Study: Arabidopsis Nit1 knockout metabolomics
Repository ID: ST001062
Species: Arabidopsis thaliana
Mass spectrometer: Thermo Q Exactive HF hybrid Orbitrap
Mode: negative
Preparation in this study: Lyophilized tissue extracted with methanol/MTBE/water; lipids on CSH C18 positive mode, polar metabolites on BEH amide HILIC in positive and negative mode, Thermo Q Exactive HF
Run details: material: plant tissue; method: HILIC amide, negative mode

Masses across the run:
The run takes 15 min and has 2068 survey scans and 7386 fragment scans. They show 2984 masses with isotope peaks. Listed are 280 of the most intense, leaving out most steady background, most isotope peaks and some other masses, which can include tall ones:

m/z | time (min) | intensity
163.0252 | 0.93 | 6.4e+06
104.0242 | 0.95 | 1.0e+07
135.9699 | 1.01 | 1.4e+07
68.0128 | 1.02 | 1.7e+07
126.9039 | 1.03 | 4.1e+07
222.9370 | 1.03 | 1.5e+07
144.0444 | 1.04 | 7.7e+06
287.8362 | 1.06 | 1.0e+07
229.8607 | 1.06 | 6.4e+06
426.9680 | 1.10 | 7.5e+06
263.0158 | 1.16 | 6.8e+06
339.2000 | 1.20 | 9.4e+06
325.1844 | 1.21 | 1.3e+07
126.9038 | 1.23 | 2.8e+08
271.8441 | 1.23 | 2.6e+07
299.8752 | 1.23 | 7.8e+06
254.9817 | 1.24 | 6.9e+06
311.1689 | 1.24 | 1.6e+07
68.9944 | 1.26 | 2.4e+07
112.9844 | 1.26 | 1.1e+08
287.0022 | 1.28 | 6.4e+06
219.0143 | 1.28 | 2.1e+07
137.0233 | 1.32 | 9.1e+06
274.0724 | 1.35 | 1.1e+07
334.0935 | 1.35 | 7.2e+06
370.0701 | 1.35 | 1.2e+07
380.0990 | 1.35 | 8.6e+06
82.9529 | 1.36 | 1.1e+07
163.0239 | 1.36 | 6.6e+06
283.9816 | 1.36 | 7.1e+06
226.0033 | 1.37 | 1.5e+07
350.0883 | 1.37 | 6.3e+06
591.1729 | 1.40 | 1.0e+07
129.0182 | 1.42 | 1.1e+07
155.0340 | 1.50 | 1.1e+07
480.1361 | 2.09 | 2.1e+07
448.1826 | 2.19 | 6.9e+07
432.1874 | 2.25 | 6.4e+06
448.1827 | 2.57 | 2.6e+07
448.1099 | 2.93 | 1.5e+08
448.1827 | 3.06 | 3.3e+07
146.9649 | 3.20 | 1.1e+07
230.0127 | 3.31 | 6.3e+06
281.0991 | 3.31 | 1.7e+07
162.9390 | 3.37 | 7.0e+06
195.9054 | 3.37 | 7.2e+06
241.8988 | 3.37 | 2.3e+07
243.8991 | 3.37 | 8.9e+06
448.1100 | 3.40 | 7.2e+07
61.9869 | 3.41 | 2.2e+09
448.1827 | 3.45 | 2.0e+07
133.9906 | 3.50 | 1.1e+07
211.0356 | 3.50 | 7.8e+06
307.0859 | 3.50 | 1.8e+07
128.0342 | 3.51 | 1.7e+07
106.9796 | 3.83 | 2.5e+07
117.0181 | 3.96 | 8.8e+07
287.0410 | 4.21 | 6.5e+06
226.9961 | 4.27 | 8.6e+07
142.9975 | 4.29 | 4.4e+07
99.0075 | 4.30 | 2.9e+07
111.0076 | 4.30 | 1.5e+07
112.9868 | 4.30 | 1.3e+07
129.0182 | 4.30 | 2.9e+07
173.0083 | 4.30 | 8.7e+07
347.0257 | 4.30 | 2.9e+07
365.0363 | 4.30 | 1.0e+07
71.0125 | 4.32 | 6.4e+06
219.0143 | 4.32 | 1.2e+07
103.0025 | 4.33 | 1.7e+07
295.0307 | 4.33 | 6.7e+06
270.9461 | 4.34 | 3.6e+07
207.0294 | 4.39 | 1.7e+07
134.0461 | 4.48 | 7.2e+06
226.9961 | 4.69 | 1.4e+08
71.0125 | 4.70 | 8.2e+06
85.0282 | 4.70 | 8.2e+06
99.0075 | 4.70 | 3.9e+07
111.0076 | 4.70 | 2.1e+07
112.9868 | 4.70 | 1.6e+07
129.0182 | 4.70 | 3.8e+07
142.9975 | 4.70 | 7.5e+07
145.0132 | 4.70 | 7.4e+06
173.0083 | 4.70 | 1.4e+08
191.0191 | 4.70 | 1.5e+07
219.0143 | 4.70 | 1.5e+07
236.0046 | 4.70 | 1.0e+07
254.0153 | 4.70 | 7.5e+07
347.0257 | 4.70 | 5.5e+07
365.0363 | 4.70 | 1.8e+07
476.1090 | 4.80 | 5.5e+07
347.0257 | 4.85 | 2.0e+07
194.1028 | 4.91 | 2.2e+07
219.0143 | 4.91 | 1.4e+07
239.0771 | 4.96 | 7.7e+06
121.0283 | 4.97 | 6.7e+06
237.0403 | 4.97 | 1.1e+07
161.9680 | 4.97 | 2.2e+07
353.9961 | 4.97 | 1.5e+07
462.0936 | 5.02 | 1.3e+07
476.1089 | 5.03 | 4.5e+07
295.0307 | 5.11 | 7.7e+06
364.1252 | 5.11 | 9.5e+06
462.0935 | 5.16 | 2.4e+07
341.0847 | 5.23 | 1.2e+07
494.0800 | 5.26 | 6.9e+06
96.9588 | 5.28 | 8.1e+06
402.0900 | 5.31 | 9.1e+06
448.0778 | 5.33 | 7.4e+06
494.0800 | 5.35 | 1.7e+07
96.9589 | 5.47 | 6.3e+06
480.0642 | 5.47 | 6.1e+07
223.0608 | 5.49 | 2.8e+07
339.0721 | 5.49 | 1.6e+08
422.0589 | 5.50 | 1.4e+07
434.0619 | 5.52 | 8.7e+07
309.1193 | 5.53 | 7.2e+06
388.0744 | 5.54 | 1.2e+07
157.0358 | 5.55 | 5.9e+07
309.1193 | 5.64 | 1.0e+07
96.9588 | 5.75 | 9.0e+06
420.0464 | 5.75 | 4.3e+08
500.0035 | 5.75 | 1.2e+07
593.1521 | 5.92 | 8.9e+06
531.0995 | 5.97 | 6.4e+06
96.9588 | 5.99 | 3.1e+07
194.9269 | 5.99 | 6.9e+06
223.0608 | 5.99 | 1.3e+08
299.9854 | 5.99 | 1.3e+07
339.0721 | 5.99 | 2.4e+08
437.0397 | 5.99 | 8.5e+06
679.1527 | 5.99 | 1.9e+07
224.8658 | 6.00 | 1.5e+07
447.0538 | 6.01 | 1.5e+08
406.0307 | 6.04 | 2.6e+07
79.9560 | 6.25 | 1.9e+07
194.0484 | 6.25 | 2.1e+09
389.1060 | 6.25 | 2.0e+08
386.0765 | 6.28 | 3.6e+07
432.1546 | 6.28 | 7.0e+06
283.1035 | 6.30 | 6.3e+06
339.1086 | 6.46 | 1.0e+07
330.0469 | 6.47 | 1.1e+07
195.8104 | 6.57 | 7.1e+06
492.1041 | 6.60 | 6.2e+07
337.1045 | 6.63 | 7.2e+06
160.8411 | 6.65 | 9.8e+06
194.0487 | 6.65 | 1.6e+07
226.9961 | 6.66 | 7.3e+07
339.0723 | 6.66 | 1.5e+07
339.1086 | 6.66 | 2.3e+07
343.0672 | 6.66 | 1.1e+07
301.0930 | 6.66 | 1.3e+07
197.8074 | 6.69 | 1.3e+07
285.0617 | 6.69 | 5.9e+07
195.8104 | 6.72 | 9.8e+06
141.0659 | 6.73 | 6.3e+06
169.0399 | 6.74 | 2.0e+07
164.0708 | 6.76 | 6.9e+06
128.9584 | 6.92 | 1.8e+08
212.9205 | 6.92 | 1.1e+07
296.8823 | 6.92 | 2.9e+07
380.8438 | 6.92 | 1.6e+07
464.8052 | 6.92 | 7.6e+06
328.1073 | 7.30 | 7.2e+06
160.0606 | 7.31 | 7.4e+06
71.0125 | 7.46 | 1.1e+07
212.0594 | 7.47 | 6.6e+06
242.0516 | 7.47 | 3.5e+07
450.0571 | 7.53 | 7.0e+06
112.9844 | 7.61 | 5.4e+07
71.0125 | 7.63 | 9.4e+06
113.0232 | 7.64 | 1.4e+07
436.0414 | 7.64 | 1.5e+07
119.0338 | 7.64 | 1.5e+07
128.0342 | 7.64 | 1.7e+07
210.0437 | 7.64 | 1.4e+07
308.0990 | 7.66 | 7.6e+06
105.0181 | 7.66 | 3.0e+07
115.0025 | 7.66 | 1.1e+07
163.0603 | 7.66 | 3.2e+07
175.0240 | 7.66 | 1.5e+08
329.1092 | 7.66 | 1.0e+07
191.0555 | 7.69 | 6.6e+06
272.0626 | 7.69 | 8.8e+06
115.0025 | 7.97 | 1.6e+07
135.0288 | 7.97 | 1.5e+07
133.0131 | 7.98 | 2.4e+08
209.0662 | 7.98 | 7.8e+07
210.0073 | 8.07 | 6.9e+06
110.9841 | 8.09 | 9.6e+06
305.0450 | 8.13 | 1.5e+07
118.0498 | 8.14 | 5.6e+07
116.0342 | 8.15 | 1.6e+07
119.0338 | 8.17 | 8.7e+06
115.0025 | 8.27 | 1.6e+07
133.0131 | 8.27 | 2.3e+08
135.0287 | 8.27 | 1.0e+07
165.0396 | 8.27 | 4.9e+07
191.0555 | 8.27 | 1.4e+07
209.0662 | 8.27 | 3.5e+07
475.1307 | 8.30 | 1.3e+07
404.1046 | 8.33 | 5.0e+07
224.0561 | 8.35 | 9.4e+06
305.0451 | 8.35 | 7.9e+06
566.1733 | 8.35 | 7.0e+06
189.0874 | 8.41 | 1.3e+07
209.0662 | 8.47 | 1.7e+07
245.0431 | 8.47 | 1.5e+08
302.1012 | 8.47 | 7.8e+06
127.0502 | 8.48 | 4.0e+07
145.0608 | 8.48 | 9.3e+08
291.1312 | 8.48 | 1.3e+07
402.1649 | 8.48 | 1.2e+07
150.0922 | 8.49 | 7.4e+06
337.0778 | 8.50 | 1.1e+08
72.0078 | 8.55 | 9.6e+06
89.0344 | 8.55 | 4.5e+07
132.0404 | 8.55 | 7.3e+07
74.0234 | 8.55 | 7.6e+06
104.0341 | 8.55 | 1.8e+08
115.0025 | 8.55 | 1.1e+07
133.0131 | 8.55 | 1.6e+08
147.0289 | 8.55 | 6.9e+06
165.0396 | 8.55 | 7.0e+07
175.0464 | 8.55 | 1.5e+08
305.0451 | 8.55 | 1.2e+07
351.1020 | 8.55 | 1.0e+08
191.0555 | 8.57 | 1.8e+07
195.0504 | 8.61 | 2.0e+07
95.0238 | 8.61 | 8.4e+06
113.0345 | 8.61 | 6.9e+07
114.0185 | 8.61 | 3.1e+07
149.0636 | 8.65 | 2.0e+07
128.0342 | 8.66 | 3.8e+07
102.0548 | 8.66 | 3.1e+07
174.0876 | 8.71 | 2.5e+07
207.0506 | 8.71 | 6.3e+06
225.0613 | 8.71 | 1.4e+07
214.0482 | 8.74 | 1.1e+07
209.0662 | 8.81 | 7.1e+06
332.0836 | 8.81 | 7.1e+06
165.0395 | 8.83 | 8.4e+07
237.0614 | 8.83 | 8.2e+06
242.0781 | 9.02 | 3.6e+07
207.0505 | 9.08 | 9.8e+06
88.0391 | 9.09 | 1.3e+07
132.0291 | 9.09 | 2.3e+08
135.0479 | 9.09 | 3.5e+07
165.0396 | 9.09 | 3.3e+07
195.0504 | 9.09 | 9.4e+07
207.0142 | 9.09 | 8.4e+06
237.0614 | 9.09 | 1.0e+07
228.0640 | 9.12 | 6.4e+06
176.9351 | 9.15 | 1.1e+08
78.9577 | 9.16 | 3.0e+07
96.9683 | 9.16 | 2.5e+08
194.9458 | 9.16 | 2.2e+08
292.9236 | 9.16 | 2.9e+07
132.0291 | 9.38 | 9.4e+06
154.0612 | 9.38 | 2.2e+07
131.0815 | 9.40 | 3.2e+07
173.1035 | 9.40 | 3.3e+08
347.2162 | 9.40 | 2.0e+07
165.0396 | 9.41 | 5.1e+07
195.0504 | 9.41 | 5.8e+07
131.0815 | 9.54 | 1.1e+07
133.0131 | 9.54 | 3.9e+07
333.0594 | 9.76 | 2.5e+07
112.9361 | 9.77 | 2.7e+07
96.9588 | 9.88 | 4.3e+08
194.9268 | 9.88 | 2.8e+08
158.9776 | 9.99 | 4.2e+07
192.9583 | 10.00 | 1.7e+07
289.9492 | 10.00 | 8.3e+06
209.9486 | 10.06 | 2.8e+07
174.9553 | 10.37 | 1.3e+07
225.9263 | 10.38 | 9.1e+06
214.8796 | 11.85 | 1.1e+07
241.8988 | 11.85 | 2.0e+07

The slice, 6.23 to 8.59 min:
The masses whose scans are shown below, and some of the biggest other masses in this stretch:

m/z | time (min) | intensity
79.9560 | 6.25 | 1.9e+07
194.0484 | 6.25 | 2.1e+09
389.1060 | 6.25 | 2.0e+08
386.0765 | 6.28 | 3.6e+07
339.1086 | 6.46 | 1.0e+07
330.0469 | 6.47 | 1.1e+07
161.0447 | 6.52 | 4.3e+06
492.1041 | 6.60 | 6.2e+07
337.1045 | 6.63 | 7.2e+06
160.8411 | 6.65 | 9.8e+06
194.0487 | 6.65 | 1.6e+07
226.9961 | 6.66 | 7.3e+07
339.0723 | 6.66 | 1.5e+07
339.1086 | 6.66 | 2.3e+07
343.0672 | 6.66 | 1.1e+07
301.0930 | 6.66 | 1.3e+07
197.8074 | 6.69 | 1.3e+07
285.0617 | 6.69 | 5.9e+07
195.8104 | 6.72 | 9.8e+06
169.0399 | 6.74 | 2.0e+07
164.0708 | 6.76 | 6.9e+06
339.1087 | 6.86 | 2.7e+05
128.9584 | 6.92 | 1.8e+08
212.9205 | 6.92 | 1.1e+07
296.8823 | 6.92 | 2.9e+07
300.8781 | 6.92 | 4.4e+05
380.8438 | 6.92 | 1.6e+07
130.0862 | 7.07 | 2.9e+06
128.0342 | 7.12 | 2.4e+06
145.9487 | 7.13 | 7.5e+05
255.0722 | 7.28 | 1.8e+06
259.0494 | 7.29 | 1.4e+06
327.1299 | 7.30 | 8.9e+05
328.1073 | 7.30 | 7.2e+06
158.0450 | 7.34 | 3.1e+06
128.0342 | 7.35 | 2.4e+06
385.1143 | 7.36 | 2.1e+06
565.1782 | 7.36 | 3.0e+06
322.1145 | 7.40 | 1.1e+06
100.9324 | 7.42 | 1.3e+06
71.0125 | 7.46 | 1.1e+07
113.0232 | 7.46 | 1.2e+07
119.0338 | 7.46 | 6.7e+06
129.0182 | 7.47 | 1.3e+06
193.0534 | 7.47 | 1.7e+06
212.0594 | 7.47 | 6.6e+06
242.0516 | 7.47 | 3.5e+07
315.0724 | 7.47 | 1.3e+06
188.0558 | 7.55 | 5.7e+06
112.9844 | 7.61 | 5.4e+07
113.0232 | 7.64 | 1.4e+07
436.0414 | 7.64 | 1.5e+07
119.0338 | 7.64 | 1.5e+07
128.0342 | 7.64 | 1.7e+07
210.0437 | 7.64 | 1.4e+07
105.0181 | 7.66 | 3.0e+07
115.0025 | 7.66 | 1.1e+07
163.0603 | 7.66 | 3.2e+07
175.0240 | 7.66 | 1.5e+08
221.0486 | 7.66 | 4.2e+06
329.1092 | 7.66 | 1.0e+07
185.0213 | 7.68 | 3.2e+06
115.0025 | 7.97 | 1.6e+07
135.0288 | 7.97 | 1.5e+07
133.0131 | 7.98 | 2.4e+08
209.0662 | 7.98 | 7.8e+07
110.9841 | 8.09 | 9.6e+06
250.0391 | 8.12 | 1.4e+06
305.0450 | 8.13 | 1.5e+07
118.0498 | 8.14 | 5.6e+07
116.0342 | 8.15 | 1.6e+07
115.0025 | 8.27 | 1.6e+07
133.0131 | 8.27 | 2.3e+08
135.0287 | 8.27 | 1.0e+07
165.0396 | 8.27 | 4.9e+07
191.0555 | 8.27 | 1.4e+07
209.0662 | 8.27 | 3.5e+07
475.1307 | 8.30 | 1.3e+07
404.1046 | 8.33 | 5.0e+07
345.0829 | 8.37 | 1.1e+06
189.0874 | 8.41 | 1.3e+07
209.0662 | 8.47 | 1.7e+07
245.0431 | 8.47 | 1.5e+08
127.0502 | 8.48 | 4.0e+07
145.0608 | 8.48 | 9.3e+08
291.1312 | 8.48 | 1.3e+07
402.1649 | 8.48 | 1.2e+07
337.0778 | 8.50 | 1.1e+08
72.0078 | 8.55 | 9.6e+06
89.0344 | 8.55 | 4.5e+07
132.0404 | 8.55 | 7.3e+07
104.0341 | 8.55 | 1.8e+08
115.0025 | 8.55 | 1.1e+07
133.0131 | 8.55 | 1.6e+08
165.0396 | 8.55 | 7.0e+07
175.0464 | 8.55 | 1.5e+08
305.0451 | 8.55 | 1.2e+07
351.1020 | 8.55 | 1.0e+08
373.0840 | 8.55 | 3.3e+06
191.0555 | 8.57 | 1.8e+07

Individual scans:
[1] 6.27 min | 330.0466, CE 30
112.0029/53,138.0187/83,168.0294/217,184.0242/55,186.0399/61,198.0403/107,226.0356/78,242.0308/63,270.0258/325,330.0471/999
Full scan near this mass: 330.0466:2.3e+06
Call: By mass alone: 112.0029 C4H2NO3-. No formula scored well. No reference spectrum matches.

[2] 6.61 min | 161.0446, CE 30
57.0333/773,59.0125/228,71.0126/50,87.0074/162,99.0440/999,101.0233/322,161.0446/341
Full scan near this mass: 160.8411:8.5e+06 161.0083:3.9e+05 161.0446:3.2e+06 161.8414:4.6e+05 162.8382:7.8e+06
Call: Composition C6H9O5-; not identified further. Confidence 1.00.
Annotated peaks: 161.0446 = precursor; 101.0233 = C4H5O3- (C2H4O2 lost); 99.0440 = C5H7O2- (CH2O3 lost); 87.0074 = C3H3O3- (C3H6O2 lost); 71.0126 = C3H3O2- (C3H6O3 lost); 59.0125 = C2H3O2-; 57.0333 = C3H5O-

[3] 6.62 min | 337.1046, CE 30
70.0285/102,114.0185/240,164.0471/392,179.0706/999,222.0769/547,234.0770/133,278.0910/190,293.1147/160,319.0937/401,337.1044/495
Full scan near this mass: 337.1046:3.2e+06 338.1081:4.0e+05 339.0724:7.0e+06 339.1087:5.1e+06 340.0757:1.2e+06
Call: Likely formula C15H18N2O7 ([M-H]-, ion C15H17N2O7-). Confidence 0.99. Class: Carboxylic acids and derivatives.
Structure candidates for C15H18N2O7 [M-H]-, most likely first: COc1cc(C=CC(=O)NC(CC(N)=O)C(=O)O)cc(OC)c1O (in silico): 22%; something else: 78%
Annotated peaks: 337.1044 = precursor; 222.0769 = C14H10N2O-•; 179.0706 = C10H11O3-; 164.0471 = C9H8O3-•; 114.0185 = C4H4NO3-; 70.0285 = C3H4NO-

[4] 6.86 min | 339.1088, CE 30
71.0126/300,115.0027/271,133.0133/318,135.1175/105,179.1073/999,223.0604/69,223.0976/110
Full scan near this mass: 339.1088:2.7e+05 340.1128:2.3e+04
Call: Likely formula C16H20O8 ([M-H]-, ion C16H19O8-). Confidence 0.87.
Annotated peaks: 223.0604 = C11H11O5-; 179.1073 = C11H15O2-; 135.1175 = C10H15-; 133.0133 = C4H5O5-; 115.0027 = C4H3O4-; 71.0126 = C3H3O2-

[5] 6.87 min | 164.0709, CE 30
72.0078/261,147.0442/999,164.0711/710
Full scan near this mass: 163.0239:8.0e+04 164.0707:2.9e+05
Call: [M-H]- of C9H11NO2, probably Phenylalanine, NC(Cc1ccccc1)C(=O)O. A better scan would help confirm this. Confidence 0.76.
Structure candidates for C9H11NO2 [M-H]-, most likely first: Phenylalanine, NC(Cc1ccccc1)C(=O)O: 76%; something else: 24%
Annotated peaks: 164.0711 = precursor; 147.0442 = C9H7O2- (NH3 lost); 72.0078 = C2H2NO2- (C7H8 lost)

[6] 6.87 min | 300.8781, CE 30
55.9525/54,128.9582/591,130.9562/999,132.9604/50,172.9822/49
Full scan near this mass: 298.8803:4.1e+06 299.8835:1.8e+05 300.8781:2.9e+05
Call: Likely inorganic or metal-containing ion. A better scan would help confirm this. Confidence 0.78.

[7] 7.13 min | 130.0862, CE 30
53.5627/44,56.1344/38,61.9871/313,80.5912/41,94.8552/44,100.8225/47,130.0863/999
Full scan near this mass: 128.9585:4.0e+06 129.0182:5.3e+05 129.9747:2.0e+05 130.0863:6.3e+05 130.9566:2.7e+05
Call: Composition C6H12NO2-; not identified further. A better scan would help confirm this.

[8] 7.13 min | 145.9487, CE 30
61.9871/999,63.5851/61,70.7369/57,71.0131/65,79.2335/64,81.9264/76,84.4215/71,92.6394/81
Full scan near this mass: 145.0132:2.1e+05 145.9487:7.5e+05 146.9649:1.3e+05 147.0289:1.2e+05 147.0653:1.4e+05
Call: Likely inorganic or metal-containing ion. A better scan would help confirm this. Confidence 0.62.

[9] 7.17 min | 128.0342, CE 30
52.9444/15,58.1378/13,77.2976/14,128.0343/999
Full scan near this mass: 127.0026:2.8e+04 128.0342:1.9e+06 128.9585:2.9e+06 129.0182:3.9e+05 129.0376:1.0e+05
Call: Tentative composition C5H6NO3-. A better scan would help confirm this.

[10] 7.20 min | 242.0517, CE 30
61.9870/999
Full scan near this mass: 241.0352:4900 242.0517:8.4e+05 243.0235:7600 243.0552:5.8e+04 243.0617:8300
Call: Tentative composition C6H12NO9-. A better scan would help confirm this. Confidence 0.74.

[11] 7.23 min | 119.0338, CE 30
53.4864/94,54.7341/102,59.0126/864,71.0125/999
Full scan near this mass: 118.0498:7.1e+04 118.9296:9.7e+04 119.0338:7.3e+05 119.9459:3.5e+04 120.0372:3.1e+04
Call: Composition C4H7O4-; not identified further. Confidence 0.92.
Annotated peaks: 71.0125 = C3H3O2- (CH4O2 lost); 59.0126 = C2H3O2- (C2H4O2 lost)

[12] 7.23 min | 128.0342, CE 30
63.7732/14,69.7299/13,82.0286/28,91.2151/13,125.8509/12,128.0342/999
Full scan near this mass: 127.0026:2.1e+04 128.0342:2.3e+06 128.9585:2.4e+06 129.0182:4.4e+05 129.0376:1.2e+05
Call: Composition C5H6NO3-; not identified further. A better scan would help confirm this.

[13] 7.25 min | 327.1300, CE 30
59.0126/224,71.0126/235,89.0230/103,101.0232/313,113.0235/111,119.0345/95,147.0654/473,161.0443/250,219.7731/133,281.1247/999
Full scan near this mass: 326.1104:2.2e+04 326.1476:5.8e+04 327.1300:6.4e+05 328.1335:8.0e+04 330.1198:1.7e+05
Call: Composition C12H23O10-; not identified further. Confidence 1.00.
Annotated peaks: 161.0443 = C6H9O5-; 147.0654 = C6H11O4-; 119.0345 = C4H7O4-; 113.0235 = C5H5O3-; 101.0232 = C4H5O3-; 89.0230 = C3H5O3-; 71.0126 = C3H3O2-; 59.0126 = C2H3O2-

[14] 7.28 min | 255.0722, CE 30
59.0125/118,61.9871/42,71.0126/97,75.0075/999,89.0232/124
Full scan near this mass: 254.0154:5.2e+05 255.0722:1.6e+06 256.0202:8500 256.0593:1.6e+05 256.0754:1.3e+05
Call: Tentative composition C8H15O9-. Confidence 0.81.
Structure candidates for C8H16O9 [M-H]-, most likely first: O=C(CO)OC(O)C(O)C(O)C(O)C(O)CO: 19%; 2,3,4,5,6,7,8-heptahydroxyoctanoic acid, O=C(O)C(O)C(O)C(O)C(O)C(O)C(O)CO: 8%; 2-[(2R,3S,4R,5R)-1,2,3,4,5,6-hexahydroxyhexoxy]acetic acid, O=C(O)COC(O)C(O)C(O)C(O)C(O)CO: 7%; something else: 66%
Annotated peaks: 89.0232 = C3H5O3-; 75.0075 = C2H3O3-; 71.0126 = C3H3O2-; 59.0125 = C2H3O2-

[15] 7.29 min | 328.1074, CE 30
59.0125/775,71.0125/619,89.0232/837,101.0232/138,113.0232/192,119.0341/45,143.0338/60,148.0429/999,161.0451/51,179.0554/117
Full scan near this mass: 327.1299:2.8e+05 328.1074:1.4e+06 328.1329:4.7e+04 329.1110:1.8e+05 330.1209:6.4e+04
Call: Mass differences fit C6H12O6 to 148.0429. Candidate ion formulas, none certain: C11H22NO8S- 0.55; C11H24NO6P2- 0.16. If C11H22NO8S-: assigned product ions: 179.0554 C6H11O6-, 161.0451 C6H9O5-, 148.0429 C5H10NO2S-, 143.0338 C6H7O4-, 119.0341 C4H7O4-, 113.0232 C5H5O3-, 101.0232 C4H5O3-, 89.0232 C3H5O3-, 71.0125 C3H3O2-, 59.0125 C2H3O2-. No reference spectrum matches.

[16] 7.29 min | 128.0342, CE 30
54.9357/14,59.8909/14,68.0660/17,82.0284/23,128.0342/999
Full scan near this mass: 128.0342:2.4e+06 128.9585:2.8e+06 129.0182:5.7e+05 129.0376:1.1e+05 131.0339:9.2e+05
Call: Composition C5H6NO3-; not identified further. A better scan would help confirm this.

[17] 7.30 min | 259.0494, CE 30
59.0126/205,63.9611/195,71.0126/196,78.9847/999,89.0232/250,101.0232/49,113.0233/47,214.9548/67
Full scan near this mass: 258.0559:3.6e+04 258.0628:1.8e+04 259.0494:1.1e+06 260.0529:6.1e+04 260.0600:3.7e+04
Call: [M-H]- of C7H16O8S; best candidate, uncertain: 1-methylsulfonylhexane-1,2,3,4,5,6-hexol, CS(=O)(=O)C(O)C(O)C(O)C(O)C(O)CO. Confidence 0.68.
Structure candidates for C7H16O8S [M-H]-, most likely first: 1-methylsulfonylhexane-1,2,3,4,5,6-hexol, CS(=O)(=O)C(O)C(O)C(O)C(O)C(O)CO: 68%; something else: 32%
Annotated peaks: 113.0233 = C5H5O3-; 101.0232 = C4H5O3-; 89.0232 = C3H5O3-; 78.9847 = CH3O2S-; 71.0126 = C3H3O2-; 59.0126 = C2H3O2-

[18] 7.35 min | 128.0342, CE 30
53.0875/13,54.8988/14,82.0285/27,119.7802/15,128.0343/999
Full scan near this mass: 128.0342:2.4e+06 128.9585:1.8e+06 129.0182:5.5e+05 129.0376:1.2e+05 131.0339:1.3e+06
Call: Composition C5H6NO3-; not identified further. A better scan would help confirm this.

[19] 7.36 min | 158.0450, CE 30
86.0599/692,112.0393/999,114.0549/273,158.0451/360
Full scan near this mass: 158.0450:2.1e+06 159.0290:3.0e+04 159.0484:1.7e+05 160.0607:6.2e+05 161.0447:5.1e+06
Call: Composition C6H8NO4-; not identified further. Confidence 1.00.
Annotated peaks: 158.0451 = precursor; 114.0549 = C5H8NO2- (CO2 lost); 112.0393 = C5H6NO2- (CH2O2 lost); 86.0599 = C4H8NO- (C2O3 lost)

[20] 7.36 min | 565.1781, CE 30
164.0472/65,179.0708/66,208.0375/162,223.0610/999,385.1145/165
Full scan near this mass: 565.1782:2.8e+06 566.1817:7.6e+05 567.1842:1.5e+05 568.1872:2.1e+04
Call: Likely formula C23H34O16 ([M-H]-, ion C23H33O16-).

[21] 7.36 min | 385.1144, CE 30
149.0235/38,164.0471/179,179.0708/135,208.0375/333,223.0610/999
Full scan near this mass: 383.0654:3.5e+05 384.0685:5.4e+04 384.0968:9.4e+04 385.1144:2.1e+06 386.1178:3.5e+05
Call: Composition C17H21O10-; not identified further. This ion alone may not settle the call.

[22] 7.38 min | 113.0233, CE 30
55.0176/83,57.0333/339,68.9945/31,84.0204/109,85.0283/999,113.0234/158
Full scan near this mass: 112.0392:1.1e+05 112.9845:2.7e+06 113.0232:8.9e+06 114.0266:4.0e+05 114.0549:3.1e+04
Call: Likely formula C5H6O3 ([M-H]-, ion C5H5O3-). Confidence 0.88.
Structure candidates for C5H6O3 [M-H]-, most likely first: CC1=C(O)C(=O)CO1: 39%; 2-methyloxolane-3,4-dione, CC1OCC(=O)C1=O: 6%; 3-hydroxy-2H-pyran-5-one, O=C1C=C(O)COC1: 4%; something else: 51%
Annotated peaks: 113.0234 = precursor; 85.0283 = C4H5O2- (CO lost); 57.0333 = C3H5O- (C2O2 lost); 55.0176 = C3H3O- (C2H2O2 lost)

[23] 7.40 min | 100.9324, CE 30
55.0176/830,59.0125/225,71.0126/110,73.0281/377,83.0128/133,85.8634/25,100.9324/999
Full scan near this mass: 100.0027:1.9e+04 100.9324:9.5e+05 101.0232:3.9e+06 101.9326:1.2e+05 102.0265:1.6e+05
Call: No formula scored well. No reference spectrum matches. The spectrum may be mixed.

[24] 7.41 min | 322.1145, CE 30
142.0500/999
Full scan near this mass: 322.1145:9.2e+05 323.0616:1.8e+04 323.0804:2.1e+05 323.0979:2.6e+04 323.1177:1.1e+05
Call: Tentative composition C12H20NO9-. A better scan would help confirm this. Confidence 0.86.
Annotated peaks: 142.0500 = C6H8NO3-

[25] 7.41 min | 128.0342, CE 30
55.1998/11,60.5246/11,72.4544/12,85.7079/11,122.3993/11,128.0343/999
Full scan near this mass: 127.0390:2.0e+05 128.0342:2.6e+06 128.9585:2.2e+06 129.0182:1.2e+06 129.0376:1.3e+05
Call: Tentative composition C5H6NO3-. A better scan would help confirm this.

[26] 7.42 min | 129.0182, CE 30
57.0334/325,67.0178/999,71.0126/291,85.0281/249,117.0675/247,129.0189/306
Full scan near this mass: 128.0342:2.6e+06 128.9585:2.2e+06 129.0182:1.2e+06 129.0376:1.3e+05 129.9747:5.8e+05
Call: Composition C5H5O4-; not identified further. A better scan would help confirm this. Confidence 0.91. The spectrum may be mixed.
Annotated peaks: 129.0189 = precursor; 85.0281 = C4H5O2- (CO2 lost); 71.0126 = C3H3O2- (C2H2O2 lost); 67.0178 = C4H3O- (CH2O3 lost); 57.0334 = C3H5O- (C2O3 lost)

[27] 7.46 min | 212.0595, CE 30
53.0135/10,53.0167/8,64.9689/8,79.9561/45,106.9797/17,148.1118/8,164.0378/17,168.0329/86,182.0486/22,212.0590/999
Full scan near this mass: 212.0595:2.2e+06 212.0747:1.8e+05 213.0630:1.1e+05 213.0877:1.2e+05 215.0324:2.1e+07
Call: Likely formula C6H15NO5S ([M-H]-, ion C6H14NO5S-). Confidence 0.97.
Structure candidates for C6H15NO5S [M-H]-, most likely first: O=S(=O)(O)CCN(CCO)CCO: 45%; CC[N+]([O-])(CCO)CCS(=O)(=O)O (in silico): 7%; something else: 48%
Annotated peaks: 212.0590 = precursor; 182.0486 = C5H12NO4S- (CH2O lost); 168.0329 = C4H10NO4S- (C2H4O lost); 164.0378 = C5H10NO3S- (CH4O2 lost); 106.9797 = C2H3O3S-; 64.9689 = HO2S-

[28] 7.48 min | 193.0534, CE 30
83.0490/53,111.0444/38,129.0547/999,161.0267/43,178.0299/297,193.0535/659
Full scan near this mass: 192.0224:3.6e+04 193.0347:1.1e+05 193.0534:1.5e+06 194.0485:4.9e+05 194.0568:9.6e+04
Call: Likely formula C7H14O4S ([M-H]-, ion C7H13O4S-). Confidence 0.93.
Structure candidates for C7H14O4S [M-H]-, most likely first: C[S+]([O-])CCCCC(O)C(=O)O (in silico): 21%; something else: 79%
Annotated peaks: 193.0535 = precursor; 161.0267 = C6H9O3S- (CH4O lost); 129.0547 = C6H9O3- (CH4OS lost); 83.0490 = C5H7O-

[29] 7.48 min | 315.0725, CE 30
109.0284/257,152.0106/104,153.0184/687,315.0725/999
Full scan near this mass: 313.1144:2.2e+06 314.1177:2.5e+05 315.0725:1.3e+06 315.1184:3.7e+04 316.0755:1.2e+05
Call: C13H16O9, [M-H]-: gentisic acid 5-O-beta-glucoside or an isomer (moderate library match). O=C(O)c1cc(OC2OC(CO)C(O)C(O)C2O)ccc1O.
Annotated peaks: 315.0725 = precursor; 153.0184 = C7H5O4-; 152.0106 = C7H4O4-•; 109.0284 = C6H5O2-

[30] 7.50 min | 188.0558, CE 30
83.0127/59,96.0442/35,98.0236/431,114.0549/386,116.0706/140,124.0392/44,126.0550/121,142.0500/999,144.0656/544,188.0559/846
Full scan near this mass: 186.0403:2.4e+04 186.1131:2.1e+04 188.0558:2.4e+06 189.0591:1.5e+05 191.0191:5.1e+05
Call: Composition C7H10NO5-; not identified further. Confidence 0.99.
Annotated peaks: 188.0559 = precursor; 144.0656 = C6H10NO3- (CO2 lost); 142.0500 = C6H8NO3- (CH2O2 lost); 126.0550 = C6H8NO2- (CH2O3 lost); 124.0392 = C6H6NO2- (CH2O2 + H2O lost); 116.0706 = C5H10NO2- (C2O3 lost); 114.0549 = C5H8NO2- (C2H2O3 lost); 98.0236 = C4H4NO2- (C3H6O3 lost); 83.0127 = C4H3O2-

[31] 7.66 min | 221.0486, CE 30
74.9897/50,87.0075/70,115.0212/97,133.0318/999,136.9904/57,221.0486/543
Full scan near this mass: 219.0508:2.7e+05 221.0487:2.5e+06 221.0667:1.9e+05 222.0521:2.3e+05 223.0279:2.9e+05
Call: Tentative composition C8H13O5S-. Confidence 0.64.
Annotated peaks: 221.0486 = precursor; 136.9904 = C3H5O4S- (C5H8O lost); 133.0318 = C5H9O2S- (C3H4O3 lost); 115.0212 = C5H7OS-; 87.0075 = C3H3O3-; 74.9897 = C2H3OS-

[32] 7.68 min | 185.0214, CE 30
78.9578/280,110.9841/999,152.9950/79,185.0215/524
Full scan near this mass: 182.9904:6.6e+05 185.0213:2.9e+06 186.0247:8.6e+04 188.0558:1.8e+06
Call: Composition C4H10O6P-; not identified further. Confidence 1.00. Class: Organic phosphoric acids and derivatives.
Annotated peaks: 185.0215 = precursor; 152.9950 = C3H6O5P- (CH4O lost); 110.9841 = CH4O4P- (C3H6O2 lost); 78.9578 = O3P-

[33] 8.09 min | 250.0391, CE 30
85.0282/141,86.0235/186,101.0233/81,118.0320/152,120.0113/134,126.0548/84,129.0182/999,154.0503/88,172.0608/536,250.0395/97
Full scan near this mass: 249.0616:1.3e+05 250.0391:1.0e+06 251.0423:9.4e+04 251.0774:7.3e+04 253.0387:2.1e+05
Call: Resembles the [M-H]- spectrum of gamma-Glutamylcysteine (NC(CCC(=O)NC(CS)C(=O)O)C(=O)O, m/z 249.0551); the precursor differs by +O -HN. (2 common, 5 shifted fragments) So [M-H]- of C8H13NO6S. Likely change: NH replaced by O (such as amide to acid). The link is tentative.
Annotated peaks: 250.0395 = precursor; 172.0608 = C7H10NO4- (CH2O2S lost); 154.0503 = C7H8NO3- (CH4O3S lost); 129.0182 = C5H5O4-; 120.0113 = C3H6NO2S-; 86.0235 = C3H4NO2-

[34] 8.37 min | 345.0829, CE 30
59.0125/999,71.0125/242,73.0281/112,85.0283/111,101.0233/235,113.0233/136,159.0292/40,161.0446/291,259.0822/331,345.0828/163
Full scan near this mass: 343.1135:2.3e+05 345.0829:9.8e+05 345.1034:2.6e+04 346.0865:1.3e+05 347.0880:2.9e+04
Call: Composition C14H17O10-; not identified further. Confidence 0.95.
Annotated peaks: 345.0828 = precursor; 161.0446 = C6H9O5-; 159.0292 = C6H7O5-; 113.0233 = C5H5O3-; 101.0233 = C4H5O3-; 85.0283 = C4H5O2-; 73.0281 = C3H5O2-; 71.0125 = C3H3O2-; 59.0125 = C2H3O2-

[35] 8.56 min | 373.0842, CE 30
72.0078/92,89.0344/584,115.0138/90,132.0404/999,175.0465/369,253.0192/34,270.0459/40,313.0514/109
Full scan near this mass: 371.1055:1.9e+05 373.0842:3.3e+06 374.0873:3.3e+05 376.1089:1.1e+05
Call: Composition C8H14N8NaO8-; not identified further. This ion alone may not settle the call. Confidence 0.97.
Annotated peaks: 132.0404 = C3H6N3O3-; 115.0138 = C3H3N2O3-; 89.0344 = C2H5N2O2-; 72.0078 = C2H2NO2-

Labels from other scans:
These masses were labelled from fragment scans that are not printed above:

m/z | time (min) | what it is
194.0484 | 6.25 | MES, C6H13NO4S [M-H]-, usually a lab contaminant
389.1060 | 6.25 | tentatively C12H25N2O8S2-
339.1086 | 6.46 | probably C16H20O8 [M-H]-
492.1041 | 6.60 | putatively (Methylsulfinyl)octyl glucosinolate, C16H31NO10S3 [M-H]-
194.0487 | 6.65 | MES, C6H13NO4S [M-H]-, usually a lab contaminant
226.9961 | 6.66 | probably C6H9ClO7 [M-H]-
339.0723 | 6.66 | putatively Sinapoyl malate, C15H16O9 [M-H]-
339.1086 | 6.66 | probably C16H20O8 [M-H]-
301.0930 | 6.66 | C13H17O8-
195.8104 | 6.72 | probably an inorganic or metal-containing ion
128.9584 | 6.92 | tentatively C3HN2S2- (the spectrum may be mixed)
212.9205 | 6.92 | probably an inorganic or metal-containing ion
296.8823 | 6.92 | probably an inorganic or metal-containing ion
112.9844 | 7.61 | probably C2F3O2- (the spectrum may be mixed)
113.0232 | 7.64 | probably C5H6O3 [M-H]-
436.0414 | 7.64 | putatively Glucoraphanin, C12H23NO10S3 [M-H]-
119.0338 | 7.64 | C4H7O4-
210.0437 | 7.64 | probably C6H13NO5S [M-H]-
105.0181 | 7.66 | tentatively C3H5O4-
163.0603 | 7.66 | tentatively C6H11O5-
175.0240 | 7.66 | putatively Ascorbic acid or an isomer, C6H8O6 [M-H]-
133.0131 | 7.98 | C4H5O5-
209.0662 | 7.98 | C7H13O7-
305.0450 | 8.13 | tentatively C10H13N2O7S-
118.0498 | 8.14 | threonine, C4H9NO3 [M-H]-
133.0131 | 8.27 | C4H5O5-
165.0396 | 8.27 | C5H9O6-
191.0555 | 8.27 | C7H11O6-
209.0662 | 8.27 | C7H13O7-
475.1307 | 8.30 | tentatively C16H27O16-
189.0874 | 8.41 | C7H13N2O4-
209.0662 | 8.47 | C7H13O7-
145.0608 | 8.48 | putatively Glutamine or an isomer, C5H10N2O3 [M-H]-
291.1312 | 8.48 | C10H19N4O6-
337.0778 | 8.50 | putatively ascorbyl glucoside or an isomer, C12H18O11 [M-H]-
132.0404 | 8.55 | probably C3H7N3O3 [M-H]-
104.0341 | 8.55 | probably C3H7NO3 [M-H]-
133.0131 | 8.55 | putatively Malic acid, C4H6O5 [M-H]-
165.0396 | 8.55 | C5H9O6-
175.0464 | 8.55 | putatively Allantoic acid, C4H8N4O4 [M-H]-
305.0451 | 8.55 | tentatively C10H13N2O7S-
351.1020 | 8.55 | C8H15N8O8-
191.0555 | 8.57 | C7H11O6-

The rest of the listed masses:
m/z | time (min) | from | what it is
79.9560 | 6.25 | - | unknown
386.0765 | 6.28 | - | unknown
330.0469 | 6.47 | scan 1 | unknown
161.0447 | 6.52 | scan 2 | C6H9O5-
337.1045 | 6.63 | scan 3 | probably C15H18N2O7 [M-H]-
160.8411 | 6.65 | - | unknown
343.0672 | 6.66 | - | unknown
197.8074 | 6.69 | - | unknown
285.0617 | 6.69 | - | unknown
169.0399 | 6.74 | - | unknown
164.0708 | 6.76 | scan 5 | likely Phenylalanine, C9H11NO2 [M-H]-
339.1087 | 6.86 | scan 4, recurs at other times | probably C16H20O8 [M-H]- (perhaps background, or a peak's tail)
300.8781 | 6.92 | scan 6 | probably an inorganic or metal-containing ion
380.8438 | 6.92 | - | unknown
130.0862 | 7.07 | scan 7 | probably C6H12NO2-
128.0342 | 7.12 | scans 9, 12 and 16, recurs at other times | tentatively C5H6NO3- (perhaps background, or a peak's tail)
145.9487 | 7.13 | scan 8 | probably an inorganic or metal-containing ion
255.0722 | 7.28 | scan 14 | tentatively C8H15O9-
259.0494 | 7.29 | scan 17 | tentatively 1-methylsulfonylhexane-1,2,3,4,5,6-hexol, C7H16O8S [M-H]-
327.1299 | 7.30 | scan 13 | C12H23O10-
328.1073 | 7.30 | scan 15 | unknown
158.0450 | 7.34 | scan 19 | C6H8NO4-
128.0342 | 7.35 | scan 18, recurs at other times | probably C5H6NO3- (perhaps background, or a peak's tail)
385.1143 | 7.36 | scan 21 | probably C17H21O10-
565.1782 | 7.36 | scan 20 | probably C23H34O16 [M-H]-
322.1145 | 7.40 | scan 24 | tentatively C12H20NO9-
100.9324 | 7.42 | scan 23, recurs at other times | unknown (perhaps background, or a peak's tail)
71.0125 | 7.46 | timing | probably an in-source fragment of the molecule that gives 119.0338 (C4H7O4-)
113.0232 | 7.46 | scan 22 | probably C5H6O3 [M-H]-
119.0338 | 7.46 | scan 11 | C4H7O4-
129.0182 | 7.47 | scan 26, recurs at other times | probably C5H5O4- (the spectrum may be mixed) (perhaps background, or a peak's tail)
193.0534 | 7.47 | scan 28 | probably C7H14O4S [M-H]-
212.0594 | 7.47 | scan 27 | probably C6H15NO5S [M-H]-
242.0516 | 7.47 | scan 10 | tentatively C6H12NO9-
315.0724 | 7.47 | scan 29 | tentatively gentisic acid 5-O-beta-glucoside or an isomer, C13H16O9 [M-H]-
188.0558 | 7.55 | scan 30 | C7H10NO5-
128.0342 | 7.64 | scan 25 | tentatively C5H6NO3-
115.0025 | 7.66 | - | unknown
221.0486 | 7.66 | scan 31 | tentatively C8H13O5S-
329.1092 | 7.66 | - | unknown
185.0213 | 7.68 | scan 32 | C4H10O6P-
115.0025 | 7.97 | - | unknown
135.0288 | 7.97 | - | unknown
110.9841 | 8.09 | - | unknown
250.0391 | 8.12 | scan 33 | probably C8H13NO6S [M-H]-
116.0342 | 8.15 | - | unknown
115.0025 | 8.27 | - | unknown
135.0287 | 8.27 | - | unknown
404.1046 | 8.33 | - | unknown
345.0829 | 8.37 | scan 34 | C14H17O10-
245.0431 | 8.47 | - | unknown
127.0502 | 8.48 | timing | probably [M-H-H2O]- of the molecule that gives 145.0608 (putatively Glutamine or an isomer)
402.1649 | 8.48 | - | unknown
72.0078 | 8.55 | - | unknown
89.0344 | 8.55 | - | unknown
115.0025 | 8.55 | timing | probably [M-H-H2O]- of the molecule that gives 133.0131 (putatively Malic acid)
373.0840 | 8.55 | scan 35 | probably C8H14N8NaO8-

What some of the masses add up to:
- At 8.48 min, 2 masses probably come from one molecule, putatively Glutamine or an isomer (C5H10N2O3): 145.0608 [M-H]- and 127.0502 [M-H-H2O]-.
- At 8.55 min, 2 masses probably come from one molecule, putatively Malic acid (C4H6O5): 133.0131 [M-H]- and 115.0025 [M-H-H2O]-.